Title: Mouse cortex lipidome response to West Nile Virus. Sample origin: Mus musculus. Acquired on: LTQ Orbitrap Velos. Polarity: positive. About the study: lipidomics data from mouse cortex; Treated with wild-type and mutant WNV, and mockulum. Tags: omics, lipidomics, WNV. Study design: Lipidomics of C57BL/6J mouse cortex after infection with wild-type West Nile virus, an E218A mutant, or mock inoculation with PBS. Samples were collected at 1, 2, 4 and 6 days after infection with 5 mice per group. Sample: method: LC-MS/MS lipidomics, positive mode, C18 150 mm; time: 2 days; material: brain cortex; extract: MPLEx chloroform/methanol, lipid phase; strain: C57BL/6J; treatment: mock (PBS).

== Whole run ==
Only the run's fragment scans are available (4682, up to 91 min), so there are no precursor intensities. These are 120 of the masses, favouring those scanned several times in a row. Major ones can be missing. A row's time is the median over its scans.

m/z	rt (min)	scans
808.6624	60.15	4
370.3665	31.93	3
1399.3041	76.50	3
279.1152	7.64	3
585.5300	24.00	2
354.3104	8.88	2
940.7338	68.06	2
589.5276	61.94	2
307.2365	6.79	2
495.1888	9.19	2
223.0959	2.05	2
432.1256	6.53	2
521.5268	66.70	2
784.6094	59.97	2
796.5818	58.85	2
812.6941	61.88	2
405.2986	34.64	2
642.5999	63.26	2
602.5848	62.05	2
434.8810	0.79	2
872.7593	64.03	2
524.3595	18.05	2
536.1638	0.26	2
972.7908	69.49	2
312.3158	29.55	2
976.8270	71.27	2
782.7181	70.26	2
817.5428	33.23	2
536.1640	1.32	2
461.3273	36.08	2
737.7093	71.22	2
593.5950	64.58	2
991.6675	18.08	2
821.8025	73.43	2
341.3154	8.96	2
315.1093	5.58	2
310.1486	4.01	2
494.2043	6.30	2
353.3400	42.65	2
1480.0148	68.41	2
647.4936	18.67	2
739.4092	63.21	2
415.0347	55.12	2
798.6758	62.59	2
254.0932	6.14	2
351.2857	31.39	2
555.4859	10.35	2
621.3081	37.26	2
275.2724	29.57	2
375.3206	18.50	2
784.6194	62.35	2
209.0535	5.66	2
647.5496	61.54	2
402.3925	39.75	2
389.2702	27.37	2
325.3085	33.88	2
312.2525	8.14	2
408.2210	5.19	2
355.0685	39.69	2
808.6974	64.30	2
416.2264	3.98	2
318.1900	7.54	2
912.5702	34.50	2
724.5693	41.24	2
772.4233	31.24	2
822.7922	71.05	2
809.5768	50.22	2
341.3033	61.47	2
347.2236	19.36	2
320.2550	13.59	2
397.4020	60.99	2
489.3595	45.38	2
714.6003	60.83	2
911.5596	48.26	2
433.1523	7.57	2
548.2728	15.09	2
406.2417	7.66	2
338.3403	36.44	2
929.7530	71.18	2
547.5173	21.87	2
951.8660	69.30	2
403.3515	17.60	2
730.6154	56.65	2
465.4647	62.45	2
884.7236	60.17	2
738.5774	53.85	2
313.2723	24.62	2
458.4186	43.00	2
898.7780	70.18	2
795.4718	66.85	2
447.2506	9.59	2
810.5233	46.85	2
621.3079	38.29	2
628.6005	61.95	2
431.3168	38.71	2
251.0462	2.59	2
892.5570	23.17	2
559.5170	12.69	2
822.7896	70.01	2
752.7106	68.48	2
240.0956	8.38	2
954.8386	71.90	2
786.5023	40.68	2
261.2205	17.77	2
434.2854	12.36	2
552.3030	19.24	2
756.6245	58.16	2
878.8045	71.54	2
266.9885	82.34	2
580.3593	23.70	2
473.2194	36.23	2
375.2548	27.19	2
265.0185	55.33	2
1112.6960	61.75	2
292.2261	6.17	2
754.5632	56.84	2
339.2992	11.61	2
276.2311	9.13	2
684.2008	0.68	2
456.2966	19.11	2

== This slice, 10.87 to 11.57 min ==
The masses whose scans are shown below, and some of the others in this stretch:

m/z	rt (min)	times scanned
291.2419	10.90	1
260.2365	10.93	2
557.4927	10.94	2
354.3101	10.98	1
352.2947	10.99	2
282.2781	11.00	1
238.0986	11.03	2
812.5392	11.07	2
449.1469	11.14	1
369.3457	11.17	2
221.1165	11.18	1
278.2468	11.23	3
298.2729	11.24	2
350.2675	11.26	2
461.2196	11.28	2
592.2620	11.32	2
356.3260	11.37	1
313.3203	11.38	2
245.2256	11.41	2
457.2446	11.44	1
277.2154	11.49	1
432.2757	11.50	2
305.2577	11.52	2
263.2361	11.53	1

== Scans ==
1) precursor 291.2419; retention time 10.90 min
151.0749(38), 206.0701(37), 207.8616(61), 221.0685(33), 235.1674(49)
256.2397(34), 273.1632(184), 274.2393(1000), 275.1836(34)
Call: Ion formula C18H31N2O+; adduct and structure open. A better scan would help confirm this. Estimated probability 0.92.
Peak assignments: 274.2393 C18H30N2+•

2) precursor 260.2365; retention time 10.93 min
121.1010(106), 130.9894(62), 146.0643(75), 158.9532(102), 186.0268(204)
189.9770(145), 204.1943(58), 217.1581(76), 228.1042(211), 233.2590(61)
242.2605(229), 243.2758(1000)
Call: Best ion formula, uncertain: C18H30N+. A better scan would help confirm this. Much of the strong signal is not assigned to this ion.

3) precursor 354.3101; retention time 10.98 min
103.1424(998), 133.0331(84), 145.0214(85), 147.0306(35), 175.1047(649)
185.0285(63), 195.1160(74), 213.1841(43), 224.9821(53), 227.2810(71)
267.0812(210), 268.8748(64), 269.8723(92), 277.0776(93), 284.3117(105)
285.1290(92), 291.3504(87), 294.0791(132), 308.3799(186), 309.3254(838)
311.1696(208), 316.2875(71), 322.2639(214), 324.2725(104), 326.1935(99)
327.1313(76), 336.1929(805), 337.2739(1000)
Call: Best ion formula, uncertain: C20H40N3O2+. A better scan would help confirm this. Much of the strong signal is not assigned to this ion.

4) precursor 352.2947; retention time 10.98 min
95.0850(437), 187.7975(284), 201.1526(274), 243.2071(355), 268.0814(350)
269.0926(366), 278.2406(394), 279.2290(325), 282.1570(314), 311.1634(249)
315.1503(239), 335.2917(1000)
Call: Best ion formula, uncertain: C20H38N3O2+. A better scan would help confirm this.

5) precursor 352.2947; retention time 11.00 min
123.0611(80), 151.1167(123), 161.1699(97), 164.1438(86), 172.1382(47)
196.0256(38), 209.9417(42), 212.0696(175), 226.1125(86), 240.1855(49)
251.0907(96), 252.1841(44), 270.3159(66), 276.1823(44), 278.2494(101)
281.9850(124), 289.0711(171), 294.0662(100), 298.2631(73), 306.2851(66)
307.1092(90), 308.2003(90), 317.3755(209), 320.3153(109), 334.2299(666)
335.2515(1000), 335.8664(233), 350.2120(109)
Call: Best ion formula, uncertain: C20H38N3O2+. A better scan would help confirm this. Much of the strong signal is not assigned to this ion.

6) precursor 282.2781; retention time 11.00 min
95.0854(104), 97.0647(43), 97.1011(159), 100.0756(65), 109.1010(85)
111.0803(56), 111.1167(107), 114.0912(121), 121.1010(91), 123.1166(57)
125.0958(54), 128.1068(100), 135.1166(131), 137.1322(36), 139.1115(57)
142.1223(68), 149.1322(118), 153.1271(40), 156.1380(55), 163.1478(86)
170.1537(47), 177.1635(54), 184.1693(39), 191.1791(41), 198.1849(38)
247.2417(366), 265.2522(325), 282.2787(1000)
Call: A weak lead: FA 18:1 amide, C18H35NO, [M+H]+. Estimated probability 0.50.
Peak assignments: 95.0854 C7H11+; 97.0647 C6H9O+; 97.1011 C7H13+; 100.0756 C5H10NO+; 109.1010 C8H13+; 111.0803 C7H11O+; 111.1167 C8H15+; 114.0912 C6H12NO+; 121.1010 C9H13+; 123.1166 C9H15+; 125.0958 C8H13O+; 128.1068 C7H14NO+; 135.1166 C10H15+; 137.1322 C10H17+; 139.1115 C9H15O+; 142.1223 C8H16NO+; 149.1322 C11H17+; 153.1271 C10H17O+; 156.1380 C9H18NO+; 170.1537 C10H20NO+; 184.1693 C11H22NO+ (loss of C7H14); 198.1849 C12H24NO+ (loss of C6H12); 247.2417 C18H31+ (loss of H2O + NH3); 265.2522 C18H33O+ (loss of NH3); 282.2787 C18H36NO+ precursor

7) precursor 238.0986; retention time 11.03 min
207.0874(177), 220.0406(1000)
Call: Ion formula C13H17ClNO+; adduct and structure open. A better scan would help confirm this. Much of the strong signal is not assigned to this ion.

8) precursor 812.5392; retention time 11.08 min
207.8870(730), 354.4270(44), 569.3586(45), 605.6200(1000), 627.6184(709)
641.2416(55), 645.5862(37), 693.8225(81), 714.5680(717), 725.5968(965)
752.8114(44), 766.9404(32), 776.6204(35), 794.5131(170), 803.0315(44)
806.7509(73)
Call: Best ion formula, uncertain: C44H79NO10P+. A better scan would help confirm this. Much of the strong signal is not assigned to this ion.

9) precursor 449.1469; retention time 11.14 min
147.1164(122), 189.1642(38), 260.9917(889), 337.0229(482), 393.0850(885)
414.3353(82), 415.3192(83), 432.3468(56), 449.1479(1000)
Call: Tentative formulas, best first: C20H25N4O6S+, score 0.40. Neutral losses: C4H8 to 393.0850. By mass alone: 147.1164 C11H15+.

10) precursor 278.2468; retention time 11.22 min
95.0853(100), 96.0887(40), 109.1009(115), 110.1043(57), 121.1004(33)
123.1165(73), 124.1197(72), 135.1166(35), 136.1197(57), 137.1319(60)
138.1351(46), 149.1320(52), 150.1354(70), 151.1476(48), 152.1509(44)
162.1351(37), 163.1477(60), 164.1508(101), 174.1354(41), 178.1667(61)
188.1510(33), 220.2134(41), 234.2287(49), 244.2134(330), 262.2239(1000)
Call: Ion formula C18H32NO+; adduct and structure open. A better scan would help confirm this. Much of the strong signal is not assigned to this ion.

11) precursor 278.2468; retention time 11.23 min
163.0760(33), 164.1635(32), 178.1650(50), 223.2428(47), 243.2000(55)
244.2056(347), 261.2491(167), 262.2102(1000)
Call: Best ion formula, uncertain: C18H32NO+. Much of the strong signal is not assigned to this ion.

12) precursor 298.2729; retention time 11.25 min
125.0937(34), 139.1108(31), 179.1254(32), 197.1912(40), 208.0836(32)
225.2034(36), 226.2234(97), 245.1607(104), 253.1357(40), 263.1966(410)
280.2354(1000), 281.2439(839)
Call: Ion formula C18H36NO2+; adduct and structure open. Much of the strong signal is not assigned to this ion.

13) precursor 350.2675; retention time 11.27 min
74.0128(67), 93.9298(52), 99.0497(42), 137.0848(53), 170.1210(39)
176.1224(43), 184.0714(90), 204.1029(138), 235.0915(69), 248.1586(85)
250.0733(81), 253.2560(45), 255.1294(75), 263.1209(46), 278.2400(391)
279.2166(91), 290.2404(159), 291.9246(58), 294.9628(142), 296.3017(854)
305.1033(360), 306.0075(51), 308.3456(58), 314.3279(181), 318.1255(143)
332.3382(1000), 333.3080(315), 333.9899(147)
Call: Best ion formula, uncertain: C21H36NO3+. Much of the strong signal is not assigned to this ion.

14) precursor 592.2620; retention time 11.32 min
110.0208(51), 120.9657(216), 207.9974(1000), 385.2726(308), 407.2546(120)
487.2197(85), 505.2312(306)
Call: Probably LPS 22:6, C28H44NO9P, as [M+Na]+. Estimated probability 0.79.
Peak assignments: 110.0208 C3H5NNaO2+; 207.9974 C3H8NNaO6P+; 385.2726 C25H37O3+; 487.2197 C25H37NaO6P+; 505.2312 C25H39NaO7P+ (loss of C3H5NO2)

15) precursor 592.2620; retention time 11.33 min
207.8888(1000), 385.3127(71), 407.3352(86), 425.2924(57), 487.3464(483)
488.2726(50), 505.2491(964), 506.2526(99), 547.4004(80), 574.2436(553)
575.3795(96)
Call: Ion formula C28H44NNaO9P+; adduct and structure open. A better scan would help confirm this.

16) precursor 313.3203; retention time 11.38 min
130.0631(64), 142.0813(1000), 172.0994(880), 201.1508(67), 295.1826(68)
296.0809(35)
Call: Ion formula C19H41N2O+; adduct and structure open. A better scan would help confirm this.

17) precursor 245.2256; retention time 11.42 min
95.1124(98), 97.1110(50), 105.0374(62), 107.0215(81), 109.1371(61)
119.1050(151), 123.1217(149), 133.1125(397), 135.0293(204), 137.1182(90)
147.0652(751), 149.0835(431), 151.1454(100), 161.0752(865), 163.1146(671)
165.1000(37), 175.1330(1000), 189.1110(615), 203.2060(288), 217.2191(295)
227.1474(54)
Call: Ion formula C18H29+; adduct and structure open. A better scan would help confirm this. Much of the strong signal is not assigned to this ion.

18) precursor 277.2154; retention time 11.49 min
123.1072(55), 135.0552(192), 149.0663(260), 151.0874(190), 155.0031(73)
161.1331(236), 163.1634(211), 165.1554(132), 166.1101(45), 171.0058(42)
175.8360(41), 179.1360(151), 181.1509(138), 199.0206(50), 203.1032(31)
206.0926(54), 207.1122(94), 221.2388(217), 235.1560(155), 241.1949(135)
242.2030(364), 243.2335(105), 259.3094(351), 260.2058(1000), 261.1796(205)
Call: Best ion formula, uncertain: C18H29O2+. A better scan would help confirm this. Much of the strong signal is not assigned to this ion.

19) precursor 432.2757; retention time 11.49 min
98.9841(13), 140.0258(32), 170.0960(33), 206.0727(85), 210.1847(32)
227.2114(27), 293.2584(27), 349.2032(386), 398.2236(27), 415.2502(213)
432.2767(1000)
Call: Tentative formulas, best first: C25H39ClN3O+, score 0.72. The first would be C25H38ClN3O as [M+H]+. Assuming C25H39ClN3O+: assigned ions: 415.2502 C25H36ClN2O+, 349.2032 C20H30ClN2O+, 293.2584 C18H33N2O+, 227.2114 C13H27N2O+, 210.1847 C13H24NO+, 206.0727 C12H13ClN+, 170.0960 C12H12N+, 140.0258 C7H7ClN+. Neutral losses: NH3 to 415.2502.

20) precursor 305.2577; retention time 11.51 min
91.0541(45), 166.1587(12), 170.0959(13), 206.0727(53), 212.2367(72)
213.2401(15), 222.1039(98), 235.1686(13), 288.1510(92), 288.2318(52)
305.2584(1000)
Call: Ion formula C19H33N2O+; adduct and structure open. A better scan would help confirm this.

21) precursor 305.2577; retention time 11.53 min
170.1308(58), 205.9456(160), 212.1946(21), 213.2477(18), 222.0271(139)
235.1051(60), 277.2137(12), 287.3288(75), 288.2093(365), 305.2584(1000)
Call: Ion formula C19H33N2O+; adduct and structure open. A better scan would help confirm this.

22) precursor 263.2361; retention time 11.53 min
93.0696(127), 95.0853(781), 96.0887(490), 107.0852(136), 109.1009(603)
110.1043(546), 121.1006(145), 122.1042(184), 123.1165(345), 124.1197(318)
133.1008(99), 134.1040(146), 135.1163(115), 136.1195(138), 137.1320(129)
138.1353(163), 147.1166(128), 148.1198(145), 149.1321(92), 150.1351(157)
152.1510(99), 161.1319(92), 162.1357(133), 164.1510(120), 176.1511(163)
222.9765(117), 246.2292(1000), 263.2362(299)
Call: Ion formula C18H31O+; adduct and structure open. Much of the strong signal is not assigned to this ion.

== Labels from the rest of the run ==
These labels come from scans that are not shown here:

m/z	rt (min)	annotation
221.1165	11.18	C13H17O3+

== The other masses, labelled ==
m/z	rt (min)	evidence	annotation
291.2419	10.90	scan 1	probably C18H31N2O+
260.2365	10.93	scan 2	tentatively C18H30N+ (the spectrum may be mixed)
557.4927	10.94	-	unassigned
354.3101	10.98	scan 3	tentatively C20H40N3O2+ (the spectrum may be mixed)
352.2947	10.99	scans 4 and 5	tentatively C20H38N3O2+
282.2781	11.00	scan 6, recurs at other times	tentatively FA 18:1 amide, C18H35NO [M+H]+, usually a lab contaminant (perhaps background, or a peak's tail)
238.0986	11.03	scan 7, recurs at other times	probably C13H17ClNO+ (the spectrum may be mixed) (perhaps background, or a peak's tail)
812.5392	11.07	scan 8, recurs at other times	tentatively C44H79NO10P+ (the spectrum may be mixed) (perhaps background, or a peak's tail)
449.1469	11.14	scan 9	unassigned
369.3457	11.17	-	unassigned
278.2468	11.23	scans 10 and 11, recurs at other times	probably C18H32NO+ (the spectrum may be mixed) (perhaps background, or a peak's tail)
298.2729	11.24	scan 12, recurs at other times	probably C18H36NO2+ (the spectrum may be mixed) (perhaps background, or a peak's tail)
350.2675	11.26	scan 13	tentatively C21H36NO3+ (the spectrum may be mixed)
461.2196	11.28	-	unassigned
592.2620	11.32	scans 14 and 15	likely LPS 22:6, C28H44NO9P [M+Na]+
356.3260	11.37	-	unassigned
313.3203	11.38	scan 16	probably C19H41N2O+
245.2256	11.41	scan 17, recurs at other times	probably C18H29+ (the spectrum may be mixed) (perhaps background, or a peak's tail)
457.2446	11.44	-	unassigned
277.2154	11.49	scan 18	tentatively C18H29O2+ (the spectrum may be mixed)
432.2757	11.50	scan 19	unassigned
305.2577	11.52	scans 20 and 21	probably C19H33N2O+
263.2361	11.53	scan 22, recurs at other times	probably C18H31O+ (the spectrum may be mixed) (perhaps background, or a peak's tail)